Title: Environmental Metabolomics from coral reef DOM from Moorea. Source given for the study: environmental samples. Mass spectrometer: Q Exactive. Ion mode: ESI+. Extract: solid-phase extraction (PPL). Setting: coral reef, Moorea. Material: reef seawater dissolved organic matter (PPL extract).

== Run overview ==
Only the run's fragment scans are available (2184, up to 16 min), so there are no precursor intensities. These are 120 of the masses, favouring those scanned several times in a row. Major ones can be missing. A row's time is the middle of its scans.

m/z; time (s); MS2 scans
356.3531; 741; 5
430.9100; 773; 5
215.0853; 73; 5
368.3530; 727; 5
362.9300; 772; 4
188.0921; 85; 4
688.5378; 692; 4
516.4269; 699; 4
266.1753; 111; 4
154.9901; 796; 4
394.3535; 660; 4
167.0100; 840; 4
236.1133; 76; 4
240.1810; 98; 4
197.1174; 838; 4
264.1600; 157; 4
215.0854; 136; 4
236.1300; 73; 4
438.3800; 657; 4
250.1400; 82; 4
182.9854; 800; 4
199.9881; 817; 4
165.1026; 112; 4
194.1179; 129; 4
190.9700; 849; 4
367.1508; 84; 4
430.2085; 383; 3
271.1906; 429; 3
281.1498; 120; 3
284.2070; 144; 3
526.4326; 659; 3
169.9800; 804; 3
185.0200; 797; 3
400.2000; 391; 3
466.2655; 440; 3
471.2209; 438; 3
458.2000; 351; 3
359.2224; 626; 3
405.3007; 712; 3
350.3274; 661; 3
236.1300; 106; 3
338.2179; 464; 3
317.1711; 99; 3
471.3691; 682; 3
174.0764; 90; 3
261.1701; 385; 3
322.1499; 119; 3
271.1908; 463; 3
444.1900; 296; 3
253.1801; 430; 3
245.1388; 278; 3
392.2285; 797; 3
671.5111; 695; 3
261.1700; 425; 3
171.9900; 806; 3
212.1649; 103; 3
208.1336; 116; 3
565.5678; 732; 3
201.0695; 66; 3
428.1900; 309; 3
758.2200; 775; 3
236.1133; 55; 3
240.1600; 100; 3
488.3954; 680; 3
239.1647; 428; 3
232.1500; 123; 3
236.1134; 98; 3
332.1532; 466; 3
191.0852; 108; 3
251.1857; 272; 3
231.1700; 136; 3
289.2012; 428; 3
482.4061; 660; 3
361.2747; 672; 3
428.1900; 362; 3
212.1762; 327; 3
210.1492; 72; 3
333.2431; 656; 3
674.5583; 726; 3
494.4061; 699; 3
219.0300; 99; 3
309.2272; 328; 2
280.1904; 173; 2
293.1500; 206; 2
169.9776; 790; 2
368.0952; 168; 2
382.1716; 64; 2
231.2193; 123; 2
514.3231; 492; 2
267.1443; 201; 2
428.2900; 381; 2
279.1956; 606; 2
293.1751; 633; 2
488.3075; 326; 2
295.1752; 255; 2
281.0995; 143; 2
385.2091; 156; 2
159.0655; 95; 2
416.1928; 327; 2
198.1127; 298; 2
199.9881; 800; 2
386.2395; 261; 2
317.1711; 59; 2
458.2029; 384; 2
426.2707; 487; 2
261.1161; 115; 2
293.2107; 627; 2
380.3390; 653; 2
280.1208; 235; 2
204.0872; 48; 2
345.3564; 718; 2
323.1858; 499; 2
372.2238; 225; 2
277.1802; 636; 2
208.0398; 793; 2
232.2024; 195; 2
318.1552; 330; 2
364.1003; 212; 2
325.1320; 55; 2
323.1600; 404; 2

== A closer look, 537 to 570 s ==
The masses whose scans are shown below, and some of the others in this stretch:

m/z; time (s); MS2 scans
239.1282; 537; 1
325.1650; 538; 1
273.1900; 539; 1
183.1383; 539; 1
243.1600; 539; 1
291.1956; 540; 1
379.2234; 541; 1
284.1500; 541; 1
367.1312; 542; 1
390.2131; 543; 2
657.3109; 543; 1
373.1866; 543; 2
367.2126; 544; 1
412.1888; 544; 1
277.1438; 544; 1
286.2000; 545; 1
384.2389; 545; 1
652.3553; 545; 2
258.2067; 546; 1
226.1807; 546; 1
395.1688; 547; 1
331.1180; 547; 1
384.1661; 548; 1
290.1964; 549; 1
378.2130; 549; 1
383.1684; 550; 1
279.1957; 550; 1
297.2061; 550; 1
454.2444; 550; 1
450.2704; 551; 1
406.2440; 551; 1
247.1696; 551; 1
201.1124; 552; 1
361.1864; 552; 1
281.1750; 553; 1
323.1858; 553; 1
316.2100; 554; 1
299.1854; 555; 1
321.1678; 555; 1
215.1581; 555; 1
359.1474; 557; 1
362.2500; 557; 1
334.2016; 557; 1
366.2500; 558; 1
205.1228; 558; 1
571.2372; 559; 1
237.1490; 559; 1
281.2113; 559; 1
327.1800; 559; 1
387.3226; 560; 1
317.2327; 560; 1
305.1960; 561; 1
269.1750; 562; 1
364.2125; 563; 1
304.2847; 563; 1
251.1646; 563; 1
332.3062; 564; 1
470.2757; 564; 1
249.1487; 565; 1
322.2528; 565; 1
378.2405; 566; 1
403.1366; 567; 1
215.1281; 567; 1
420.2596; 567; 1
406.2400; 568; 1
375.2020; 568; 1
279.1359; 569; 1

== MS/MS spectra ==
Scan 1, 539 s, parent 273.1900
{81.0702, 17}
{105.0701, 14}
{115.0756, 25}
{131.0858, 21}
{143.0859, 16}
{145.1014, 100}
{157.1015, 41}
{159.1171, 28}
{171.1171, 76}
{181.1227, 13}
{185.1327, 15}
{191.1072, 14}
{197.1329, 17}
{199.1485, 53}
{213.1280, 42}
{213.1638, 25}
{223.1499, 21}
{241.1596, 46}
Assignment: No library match. No formula scored well. Small ions: 115.0756 C6H11O2+, 81.0702 C6H9+.

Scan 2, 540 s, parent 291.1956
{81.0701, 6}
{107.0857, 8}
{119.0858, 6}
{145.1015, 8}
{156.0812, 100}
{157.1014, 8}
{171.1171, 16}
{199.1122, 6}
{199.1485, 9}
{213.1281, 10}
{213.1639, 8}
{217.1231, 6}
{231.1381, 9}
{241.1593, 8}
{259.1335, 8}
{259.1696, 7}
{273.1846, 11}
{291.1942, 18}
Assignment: Ion formula probably C18H27O3+. Much of the strong signal is not assigned to this ion.

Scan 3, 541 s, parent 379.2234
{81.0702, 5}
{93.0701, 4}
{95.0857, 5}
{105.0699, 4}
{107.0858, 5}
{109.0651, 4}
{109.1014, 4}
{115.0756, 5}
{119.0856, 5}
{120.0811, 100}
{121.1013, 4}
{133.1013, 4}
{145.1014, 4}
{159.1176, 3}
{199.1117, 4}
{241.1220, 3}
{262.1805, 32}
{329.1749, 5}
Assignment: Ion formula probably C20H31N2O5+. Estimated probability 0.54.
Assigned peaks:
  81.0702 C6H9+
  95.0857 C7H11+
  105.0699 C8H9+
  107.0858 C8H11+
  109.0651 C7H9O+
  115.0756 C6H11O2+
  119.0856 C9H11+
  120.0811 C8H10N+
  262.1805 C16H24NO2+

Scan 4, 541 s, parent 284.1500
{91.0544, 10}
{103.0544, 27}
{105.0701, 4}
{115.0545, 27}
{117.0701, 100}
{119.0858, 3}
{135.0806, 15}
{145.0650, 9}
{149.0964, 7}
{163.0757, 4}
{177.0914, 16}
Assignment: Ion formula probably C14H22NO5+. Estimated probability 0.55.
Assigned peaks:
  91.0544 C7H7+
  103.0544 C8H7+
  115.0545 C9H7+
  117.0701 C9H9+
  135.0806 C9H11O+
  145.0650 C10H9O+
  149.0964 C10H13O+
  163.0757 C10H11O2+
  177.0914 C11H13O2+

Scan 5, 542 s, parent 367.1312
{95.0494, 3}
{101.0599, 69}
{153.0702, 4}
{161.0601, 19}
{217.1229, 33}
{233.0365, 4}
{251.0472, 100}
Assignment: Ion formula probably C20H24KO4+. A better scan would help confirm this. Estimated probability 0.80.
Assigned peaks:
  101.0599 C5H9O2+
  153.0702 C12H9+
  161.0601 C10H9O2+
  217.1229 C14H17O2+
  251.0472 C14H12KO2+

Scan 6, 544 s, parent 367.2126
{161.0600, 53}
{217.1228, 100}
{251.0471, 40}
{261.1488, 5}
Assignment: Ion C20H31O6+, likely [M+H]+ of C20H30O6; structure open. Estimated probability 0.75.
Assigned peaks:
  161.0600 C10H9O2+
  217.1228 C14H17O2+
  261.1488 C16H21O3+

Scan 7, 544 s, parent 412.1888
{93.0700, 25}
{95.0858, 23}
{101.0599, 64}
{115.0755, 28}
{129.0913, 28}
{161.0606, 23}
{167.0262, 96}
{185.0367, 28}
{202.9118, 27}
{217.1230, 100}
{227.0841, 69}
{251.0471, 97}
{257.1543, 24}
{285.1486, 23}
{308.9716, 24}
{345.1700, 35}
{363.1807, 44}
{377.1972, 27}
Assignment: Ion formula probably C21H31ClNO5+. Estimated probability 0.88.
Assigned peaks:
  93.0700 C7H9+
  95.0858 C7H11+
  101.0599 C5H9O2+
  115.0755 C6H11O2+
  129.0913 C7H13O2+
  161.0606 C10H9O2+
  167.0262 C9H8ClO+
  185.0367 C9H10ClO2+
  217.1230 C14H17O2+
  227.0841 C12H16ClO2+
  251.0471 C13H12ClO3+
  257.1543 C17H21O2+
  285.1486 C18H21O3+
  345.1700 C17H28ClNO4+•

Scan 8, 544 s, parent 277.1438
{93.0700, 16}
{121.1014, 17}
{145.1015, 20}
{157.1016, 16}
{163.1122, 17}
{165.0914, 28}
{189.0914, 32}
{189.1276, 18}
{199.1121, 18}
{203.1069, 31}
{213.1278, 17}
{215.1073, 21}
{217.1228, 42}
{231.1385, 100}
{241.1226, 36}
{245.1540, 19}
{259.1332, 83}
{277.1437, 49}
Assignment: Ion C16H21O4+, likely [M+H]+ of C16H20O4; structure open. Estimated probability 0.80.
Candidates, with the chance of each:
  CC1=C(C)C(=O)C(CCC2(C)CCC(=O)O2)=C(C)C1=O as [M+H]+ (0.21)
  CC(=CCC1=C(C)C(=O)C(C)=C(C)C1=O)CCC(=O)O as [M+H]+ (0.16)
  Tocopheronic acid, CC1=C(C)C(=O)C(CCC(C)(O)CCC(=O)O)=C(C)C1=O as [M+H-H2O]+ (0.07)
  something else (0.56)
Assigned peaks:
  93.0700 C7H9+
  121.1014 C9H13+
  145.1015 C11H13+
  157.1016 C12H13+
  163.1122 C11H15O+
  165.0914 C10H13O2+
  189.0914 C12H13O2+
  189.1276 C13H17O+
  199.1121 C14H15O+
  203.1069 C13H15O2+
  213.1278 C15H17O+
  215.1073 C14H15O2+
  217.1228 C14H17O2+
  231.1385 C15H19O2+
  241.1226 C16H17O2+
  259.1332 C16H19O3+
  277.1437 C16H21O4+ (precursor)

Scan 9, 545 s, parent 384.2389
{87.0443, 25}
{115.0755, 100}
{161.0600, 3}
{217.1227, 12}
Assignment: Elutes with scan 6, and the two masses fit one molecule, C20H30O6, as [M+H]+ there and [M+NH4]+ here. The ion is then C20H34NO6+.
Assigned peaks:
  87.0443 C4H7O2+
  115.0755 C6H11O2+

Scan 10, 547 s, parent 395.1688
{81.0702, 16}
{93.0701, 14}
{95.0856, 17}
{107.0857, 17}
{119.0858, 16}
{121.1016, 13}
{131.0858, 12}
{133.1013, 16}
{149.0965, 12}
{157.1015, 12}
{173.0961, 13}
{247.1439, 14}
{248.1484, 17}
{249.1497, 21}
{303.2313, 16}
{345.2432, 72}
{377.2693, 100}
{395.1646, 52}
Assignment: Ion formula probably C18H28NaO8+. A better scan would help confirm this. Estimated probability 0.80.
Assigned peaks:
  81.0702 C6H9+
  93.0701 C7H9+
  95.0856 C7H11+
  107.0857 C8H11+
  119.0858 C9H11+
  121.1016 C9H13+
  131.0858 C10H11+
  133.1013 C10H13+
  149.0965 C10H13O+
  157.1015 C12H13+
  173.0961 C12H13O+
  249.1497 C15H21O3+
  395.1646 C18H28NaO8+ (precursor)

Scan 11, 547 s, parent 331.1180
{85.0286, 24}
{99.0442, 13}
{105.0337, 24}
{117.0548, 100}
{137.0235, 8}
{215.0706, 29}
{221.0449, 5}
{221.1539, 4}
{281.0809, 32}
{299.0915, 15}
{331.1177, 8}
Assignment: Ion C18H19O6+, likely [M+H]+ of C18H18O6; structure open. Estimated probability 0.99. Class: Benzene and substituted derivatives.
Assigned peaks:
  85.0286 C4H5O2+
  99.0442 C5H7O2+
  105.0337 C7H5O+
  117.0548 C5H9O3+
  137.0235 C7H5O3+
  215.0706 C13H11O3+
  221.0449 C11H9O5+
  281.0809 C17H13O4+
  299.0915 C17H15O5+
  331.1177 C18H19O6+ (precursor)

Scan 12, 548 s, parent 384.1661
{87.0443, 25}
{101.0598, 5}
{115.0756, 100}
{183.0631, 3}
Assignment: Ion formula probably C18H26NO8+. The call may need more than this one scan. Estimated probability 0.59.
Assigned peaks:
  87.0443 C4H7O2+
  101.0598 C5H9O2+
  115.0756 C6H11O2+

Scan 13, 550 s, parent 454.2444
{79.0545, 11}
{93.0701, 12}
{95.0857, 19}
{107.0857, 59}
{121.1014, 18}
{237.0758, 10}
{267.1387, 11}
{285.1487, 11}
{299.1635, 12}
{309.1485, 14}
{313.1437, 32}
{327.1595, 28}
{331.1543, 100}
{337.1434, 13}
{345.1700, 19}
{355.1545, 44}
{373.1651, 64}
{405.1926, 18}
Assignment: Ion C23H36NO8+, likely [M+NH4]+ of C23H32O8; structure open. Estimated probability 1.00.
Assigned peaks:
  79.0545 C6H7+
  93.0701 C7H9+
  95.0857 C7H11+
  107.0857 C8H11+
  121.1014 C9H13+
  237.0758 C12H13O5+
  309.1485 C20H21O3+
  327.1595 C20H23O4+
  337.1434 C21H21O4+
  345.1700 C20H25O5+
  355.1545 C21H23O5+
  373.1651 C21H25O6+
  405.1926 C22H29O7+

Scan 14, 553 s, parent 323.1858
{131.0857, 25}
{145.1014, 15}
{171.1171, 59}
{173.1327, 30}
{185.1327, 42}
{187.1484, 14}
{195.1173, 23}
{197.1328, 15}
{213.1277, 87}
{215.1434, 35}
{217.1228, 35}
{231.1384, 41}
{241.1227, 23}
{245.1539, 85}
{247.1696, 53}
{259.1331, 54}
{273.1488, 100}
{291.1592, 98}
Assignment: Ion C18H27O5+, likely [M+H]+ of C18H26O5; structure open. Estimated probability 0.84.
Assigned peaks:
  131.0857 C10H11+
  145.1014 C11H13+
  171.1171 C13H15+
  173.1327 C13H17+
  185.1327 C14H17+
  187.1484 C14H19+
  195.1173 C15H15+
  197.1328 C15H17+
  213.1277 C15H17O+
  215.1434 C15H19O+
  217.1228 C14H17O2+
  231.1384 C15H19O2+
  241.1227 C16H17O2+
  245.1539 C16H21O2+
  247.1696 C16H23O2+
  259.1331 C16H19O3+
  273.1488 C17H21O3+
  291.1592 C17H23O4+

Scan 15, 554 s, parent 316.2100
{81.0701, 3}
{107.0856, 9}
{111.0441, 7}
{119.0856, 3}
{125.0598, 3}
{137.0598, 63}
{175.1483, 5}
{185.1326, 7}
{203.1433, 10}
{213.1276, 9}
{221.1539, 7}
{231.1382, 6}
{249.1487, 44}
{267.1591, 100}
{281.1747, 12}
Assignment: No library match. No formula scored well. Small ions: 111.0441 C6H7O2+, 107.0856 C8H11+.

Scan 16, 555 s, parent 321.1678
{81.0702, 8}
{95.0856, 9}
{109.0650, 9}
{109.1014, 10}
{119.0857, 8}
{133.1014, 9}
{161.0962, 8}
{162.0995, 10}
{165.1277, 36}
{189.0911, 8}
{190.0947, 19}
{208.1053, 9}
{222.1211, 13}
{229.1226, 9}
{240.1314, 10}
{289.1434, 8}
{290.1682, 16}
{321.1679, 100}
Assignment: Ion formula probably C16H26NaO5+. A better scan would help confirm this. Estimated probability 0.70.
Assigned peaks:
  81.0702 C6H9+
  95.0856 C7H11+
  109.0650 C7H9O+
  109.1014 C8H13+
  119.0857 C9H11+
  133.1014 C10H13+
  161.0962 C11H13O+
  165.1277 C11H17O+
  229.1226 C15H17O2+
  321.1679 C16H26NaO5+ (precursor)

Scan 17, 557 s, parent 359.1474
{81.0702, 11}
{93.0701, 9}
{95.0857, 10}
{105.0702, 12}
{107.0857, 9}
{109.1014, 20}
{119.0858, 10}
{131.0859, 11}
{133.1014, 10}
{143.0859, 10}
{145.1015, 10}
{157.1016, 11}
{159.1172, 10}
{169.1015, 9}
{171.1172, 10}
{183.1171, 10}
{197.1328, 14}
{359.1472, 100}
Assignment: Ion formula probably C18H24NaO6+. Estimated probability 0.53.
Assigned peaks:
  81.0702 C6H9+
  93.0701 C7H9+
  95.0857 C7H11+
  105.0702 C8H9+
  107.0857 C8H11+
  109.1014 C8H13+
  119.0858 C9H11+
  131.0859 C10H11+
  133.1014 C10H13+
  143.0859 C11H11+
  145.1015 C11H13+
  157.1016 C12H13+
  159.1172 C12H15+
  169.1015 C13H13+
  171.1172 C13H15+
  183.1171 C14H15+
  197.1328 C15H17+
  359.1472 C18H24NaO6+ (precursor)

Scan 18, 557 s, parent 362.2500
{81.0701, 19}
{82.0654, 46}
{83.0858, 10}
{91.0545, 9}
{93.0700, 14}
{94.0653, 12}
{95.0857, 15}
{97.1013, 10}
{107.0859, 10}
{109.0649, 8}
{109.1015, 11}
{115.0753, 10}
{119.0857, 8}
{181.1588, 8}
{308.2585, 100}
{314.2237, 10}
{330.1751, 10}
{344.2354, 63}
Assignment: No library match. No formula scored well. Small ions: 119.0857 C9H11+, 115.0753 C6H11O2+, 109.1015 C8H13+, 109.0649 C7H9O+, 107.0859 C8H11+, 97.1013 C7H13+, 95.0857 C7H11+, 94.0653 C6H8N+, 93.0700 C7H9+, 91.0545 C7H7+, 83.0858 C6H11+, 82.0654 C5H8N+, 81.0701 C6H9+.

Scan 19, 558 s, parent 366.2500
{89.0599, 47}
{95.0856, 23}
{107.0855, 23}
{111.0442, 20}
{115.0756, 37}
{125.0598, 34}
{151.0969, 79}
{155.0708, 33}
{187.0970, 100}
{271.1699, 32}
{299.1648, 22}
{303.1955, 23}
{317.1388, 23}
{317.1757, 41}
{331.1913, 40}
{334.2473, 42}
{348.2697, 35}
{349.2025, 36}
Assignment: Ion formula probably C17H36NO7+. Another ion of the same compound would help confirm this. Estimated probability 0.78.
Assigned peaks:
  89.0599 C4H9O2+
  95.0856 C7H11+
  107.0855 C8H11+
  111.0442 C6H7O2+
  115.0756 C6H11O2+
  125.0598 C7H9O2+
  151.0969 C6H15O4+
  155.0708 C8H11O3+
  187.0970 C9H15O4+

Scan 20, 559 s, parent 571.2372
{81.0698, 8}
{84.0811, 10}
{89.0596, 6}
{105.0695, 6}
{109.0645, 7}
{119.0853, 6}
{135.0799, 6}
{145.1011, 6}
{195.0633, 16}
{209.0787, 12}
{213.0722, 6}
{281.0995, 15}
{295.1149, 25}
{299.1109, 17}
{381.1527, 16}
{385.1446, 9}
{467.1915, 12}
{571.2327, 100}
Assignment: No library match. No formula scored well. Small ions: 145.1011 C11H13+, 119.0853 C9H11+, 105.0695 C8H9+, 89.0596 C4H9O2+, 84.0811 C5H10N+, 81.0698 C6H9+. Often a marker: 89.0596 (polyethylene glycol unit), 84.0811 (lysine or pipecolate immonium); isomers are possible.

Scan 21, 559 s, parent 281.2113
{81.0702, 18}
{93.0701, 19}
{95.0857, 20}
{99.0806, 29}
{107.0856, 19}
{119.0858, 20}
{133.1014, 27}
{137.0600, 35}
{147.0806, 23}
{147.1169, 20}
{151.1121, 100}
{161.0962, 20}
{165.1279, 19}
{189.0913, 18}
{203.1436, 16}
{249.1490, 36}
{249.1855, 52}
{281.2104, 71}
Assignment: Ion C17H29O3+, likely [M+H]+ of C17H28O3; structure open. Estimated probability 0.85.
Assigned peaks:
  81.0702 C6H9+
  93.0701 C7H9+
  95.0857 C7H11+
  99.0806 C6H11O+
  107.0856 C8H11+
  119.0858 C9H11+
  133.1014 C10H13+
  137.0600 C8H9O2+
  147.0806 C10H11O+
  147.1169 C11H15+
  151.1121 C10H15O+
  165.1279 C11H17O+
  203.1436 C14H19O+
  249.1855 C16H25O2+
  281.2104 C17H29O3+ (precursor)

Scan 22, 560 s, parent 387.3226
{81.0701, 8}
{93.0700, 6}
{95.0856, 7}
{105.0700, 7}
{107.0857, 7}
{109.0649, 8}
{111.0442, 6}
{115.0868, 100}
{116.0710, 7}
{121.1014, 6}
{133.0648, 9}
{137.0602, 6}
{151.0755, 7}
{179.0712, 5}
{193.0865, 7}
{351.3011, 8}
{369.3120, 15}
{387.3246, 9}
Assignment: Tentatively 3-hydroxyhexadecanoyl ornithine, CCCCCCCCCCCCCC(O)CC(=O)NC(CCCN)C(=O)O or a related isomer (C21H42N2O4, [M+H]+). Estimated probability 0.57. Class: Carboxylic acids and derivatives.
Assigned peaks:
  81.0701 C6H9+
  93.0700 C7H9+
  95.0856 C7H11+
  105.0700 C8H9+
  107.0857 C8H11+
  109.0649 C7H9O+
  111.0442 C6H7O2+
  115.0868 C5H11N2O+
  116.0710 C5H10NO2+
  121.1014 C9H13+
  133.0648 C9H9O+
  137.0602 C8H9O2+
  151.0755 C9H11O2+
  179.0712 C10H11O3+
  193.0865 C11H13O3+
  351.3011 C21H39N2O2+
  369.3120 C21H41N2O3+
  387.3246 C21H43N2O4+ (precursor)

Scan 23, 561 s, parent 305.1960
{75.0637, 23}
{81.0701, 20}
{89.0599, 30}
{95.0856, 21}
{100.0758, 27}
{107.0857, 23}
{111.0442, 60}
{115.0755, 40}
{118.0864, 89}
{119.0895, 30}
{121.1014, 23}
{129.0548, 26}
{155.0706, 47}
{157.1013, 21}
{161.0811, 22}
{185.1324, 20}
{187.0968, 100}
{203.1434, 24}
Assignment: Ion C15H29O6+, likely [M+H]+ of C15H28O6; structure open. Estimated probability 0.91. Class: Fatty Acyls. A better scan would help confirm this.
Assigned peaks:
  81.0701 C6H9+
  89.0599 C4H9O2+
  95.0856 C7H11+
  107.0857 C8H11+
  111.0442 C6H7O2+
  115.0755 C6H11O2+
  121.1014 C9H13+
  129.0548 C6H9O3+
  155.0706 C8H11O3+
  157.1013 C12H13+
  161.0811 C7H13O4+
  185.1324 C14H17+
  187.0968 C9H15O4+
  203.1434 C14H19O+

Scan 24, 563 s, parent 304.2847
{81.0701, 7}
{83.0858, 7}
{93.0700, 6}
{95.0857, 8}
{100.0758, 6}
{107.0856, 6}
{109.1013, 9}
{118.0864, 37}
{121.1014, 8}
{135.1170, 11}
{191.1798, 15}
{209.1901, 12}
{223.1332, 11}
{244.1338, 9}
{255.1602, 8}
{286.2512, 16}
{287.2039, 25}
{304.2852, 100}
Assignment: Ion formula probably C17H38NO3+. A better scan would help confirm this. Estimated probability 0.87.
Assigned peaks:
  81.0701 C6H9+
  83.0858 C6H11+
  93.0700 C7H9+
  95.0857 C7H11+
  100.0758 C5H10NO+
  107.0856 C8H11+
  109.1013 C8H13+
  118.0864 C5H12NO2+
  121.1014 C9H13+
  135.1170 C10H15+
  191.1798 C14H23+
  209.1901 C14H25O+
  304.2852 C17H38NO3+ (precursor)

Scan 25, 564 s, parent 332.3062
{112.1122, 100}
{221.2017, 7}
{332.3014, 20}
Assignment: Ion formula probably C21H38N3+. Estimated probability 0.81.
Assigned peaks:
  112.1122 C7H14N+
  221.2017 C14H25N2+

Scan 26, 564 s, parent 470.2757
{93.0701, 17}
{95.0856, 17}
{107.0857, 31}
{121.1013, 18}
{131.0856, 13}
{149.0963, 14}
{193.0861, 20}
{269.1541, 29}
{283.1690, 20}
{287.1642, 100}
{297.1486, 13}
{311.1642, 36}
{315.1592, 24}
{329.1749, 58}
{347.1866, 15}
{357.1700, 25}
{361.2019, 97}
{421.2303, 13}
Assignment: The ion is C24H40NO8+. Estimated probability 0.91.
Assigned peaks:
  93.0701 C7H9+
  95.0856 C7H11+
  107.0857 C8H11+
  121.1013 C9H13+
  131.0856 C10H11+
  149.0963 C10H13O+
  193.0861 C11H13O3+
  357.1700 C21H25O5+
  361.2019 C21H29O5+

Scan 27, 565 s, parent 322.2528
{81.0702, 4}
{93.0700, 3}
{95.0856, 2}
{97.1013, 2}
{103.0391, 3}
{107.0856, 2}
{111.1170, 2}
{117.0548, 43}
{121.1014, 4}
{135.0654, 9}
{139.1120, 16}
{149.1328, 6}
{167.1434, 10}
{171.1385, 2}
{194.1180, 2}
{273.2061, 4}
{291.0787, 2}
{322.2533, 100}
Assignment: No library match. No formula scored well. Small ions: 149.1328 C11H17+, 121.1014 C9H13+, 117.0548 C5H9O3+, 103.0391 C4H7O3+, 93.0700 C7H9+, 81.0702 C6H9+.

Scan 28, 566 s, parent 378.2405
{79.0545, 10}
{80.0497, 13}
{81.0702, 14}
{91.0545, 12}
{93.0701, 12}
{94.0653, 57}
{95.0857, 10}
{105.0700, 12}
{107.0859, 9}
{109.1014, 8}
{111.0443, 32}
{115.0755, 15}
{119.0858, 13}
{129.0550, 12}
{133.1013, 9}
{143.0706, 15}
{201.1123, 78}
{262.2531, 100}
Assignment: Ion formula probably C18H37NO5P+.

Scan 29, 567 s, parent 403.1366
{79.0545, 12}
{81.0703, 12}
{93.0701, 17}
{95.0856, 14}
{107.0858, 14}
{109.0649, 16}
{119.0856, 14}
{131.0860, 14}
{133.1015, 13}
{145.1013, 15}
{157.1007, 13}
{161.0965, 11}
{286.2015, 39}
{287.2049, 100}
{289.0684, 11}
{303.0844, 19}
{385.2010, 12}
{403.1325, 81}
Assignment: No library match. No formula scored well. Small ions: 145.1013 C11H13+, 133.1015 C10H13+, 131.0860 C10H11+, 119.0856 C9H11+, 109.0649 C7H9O+, 107.0858 C8H11+, 95.0856 C7H11+, 93.0701 C7H9+, 81.0703 C6H9+, 79.0545 C6H7+.

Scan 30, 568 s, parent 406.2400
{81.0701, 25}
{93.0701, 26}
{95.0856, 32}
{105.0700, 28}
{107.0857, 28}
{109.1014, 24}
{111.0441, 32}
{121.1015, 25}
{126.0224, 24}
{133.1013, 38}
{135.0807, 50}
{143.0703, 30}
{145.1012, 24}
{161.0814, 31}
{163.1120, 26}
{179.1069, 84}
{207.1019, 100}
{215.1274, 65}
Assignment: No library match. No formula scored well. Small ions: 163.1120 C11H15O+, 161.0814 C7H13O4+, 145.1012 C11H13+, 143.0703 C7H11O3+, 135.0807 C9H11O+, 133.1013 C10H13+, 121.1015 C9H13+, 111.0441 C6H7O2+, 109.1014 C8H13+, 107.0857 C8H11+, 105.0700 C8H9+, 95.0856 C7H11+, 93.0701 C7H9+, 81.0701 C6H9+.

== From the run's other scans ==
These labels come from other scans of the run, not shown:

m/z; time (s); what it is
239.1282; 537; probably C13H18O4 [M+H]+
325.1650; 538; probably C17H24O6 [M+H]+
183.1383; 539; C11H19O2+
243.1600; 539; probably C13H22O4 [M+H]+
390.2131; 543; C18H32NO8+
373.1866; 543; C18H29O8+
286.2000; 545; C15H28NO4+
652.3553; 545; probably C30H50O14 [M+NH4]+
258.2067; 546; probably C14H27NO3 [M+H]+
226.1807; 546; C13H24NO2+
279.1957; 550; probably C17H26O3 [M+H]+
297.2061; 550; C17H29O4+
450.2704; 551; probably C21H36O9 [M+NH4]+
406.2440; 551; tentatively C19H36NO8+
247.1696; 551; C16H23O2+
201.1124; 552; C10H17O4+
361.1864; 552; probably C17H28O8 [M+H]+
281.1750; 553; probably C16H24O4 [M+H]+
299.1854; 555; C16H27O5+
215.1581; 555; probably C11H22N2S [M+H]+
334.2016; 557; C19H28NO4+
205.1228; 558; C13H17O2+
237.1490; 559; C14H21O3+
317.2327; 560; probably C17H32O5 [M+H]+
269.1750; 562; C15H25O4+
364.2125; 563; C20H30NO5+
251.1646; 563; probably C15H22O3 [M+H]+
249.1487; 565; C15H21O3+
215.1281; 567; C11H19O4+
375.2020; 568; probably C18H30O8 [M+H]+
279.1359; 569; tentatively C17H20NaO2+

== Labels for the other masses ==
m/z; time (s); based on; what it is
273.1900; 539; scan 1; unassigned
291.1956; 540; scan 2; tentatively C18H27O3+ (the spectrum may be mixed)
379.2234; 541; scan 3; tentatively C20H31N2O5+
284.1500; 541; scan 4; tentatively C14H22NO5+
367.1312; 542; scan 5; tentatively C20H24KO4+
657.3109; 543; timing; probably [M+Na]+ of the molecule that gives 652.3553 (C30H50O14)
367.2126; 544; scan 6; probably C20H30O6 [M+H]+
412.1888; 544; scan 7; tentatively C21H31ClNO5+
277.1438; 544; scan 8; probably C16H20O4 [M+H]+
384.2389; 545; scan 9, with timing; probably [M+NH4]+ of the molecule that gives 367.2126 (C20H30O6)
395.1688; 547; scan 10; tentatively C18H28NaO8+
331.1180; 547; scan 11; probably C18H18O6 [M+H]+
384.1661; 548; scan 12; tentatively C18H26NO8+
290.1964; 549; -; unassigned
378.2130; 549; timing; probably [M+NH4]+ of the molecule that gives 361.1864 (C17H28O8)
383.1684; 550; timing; probably [M+Na]+ of the molecule that gives 361.1864 (C17H28O8)
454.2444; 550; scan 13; probably C23H32O8 [M+NH4]+
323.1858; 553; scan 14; probably C18H26O5 [M+H]+
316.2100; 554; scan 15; unassigned
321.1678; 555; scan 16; tentatively C16H26NaO5+
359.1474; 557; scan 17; tentatively C18H24NaO6+
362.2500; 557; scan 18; unassigned
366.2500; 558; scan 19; tentatively C17H36NO7+, in a PEG-type series, so probably a contaminant
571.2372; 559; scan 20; unassigned
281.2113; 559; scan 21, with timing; probably [M+H-2H2O]+ of the molecule that gives 317.2327 (C17H32O5)
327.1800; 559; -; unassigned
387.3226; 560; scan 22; tentatively 3-hydroxyhexadecanoyl ornithine or an isomer, C21H42N2O4 [M+H]+
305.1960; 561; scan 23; probably C15H28O6 [M+H]+
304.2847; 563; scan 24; tentatively C17H38NO3+
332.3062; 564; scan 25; tentatively C21H38N3+
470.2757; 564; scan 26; C24H40NO8+
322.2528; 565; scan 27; unassigned
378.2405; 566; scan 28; tentatively C18H37NO5P+
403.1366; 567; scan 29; unassigned
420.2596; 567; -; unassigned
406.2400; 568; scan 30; unassigned

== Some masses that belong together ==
- At 544 s, 2 masses probably come from one molecule, C20H30O6: 367.2126 [M+H]+ and 384.2389 [M+NH4]+.
- At 545 s, 2 masses probably come from one molecule, C30H50O14: 652.3553 [M+NH4]+ and 657.3109 [M+Na]+.
- At 552 s, 3 masses probably come from one molecule, C17H28O8: 361.1864 [M+H]+, 383.1684 [M+Na]+ and 378.2130 [M+NH4]+.
- At 560 s, 2 masses probably come from one molecule, C17H32O5: 317.2327 [M+H]+ and 281.2113 [M+H-2H2O]+.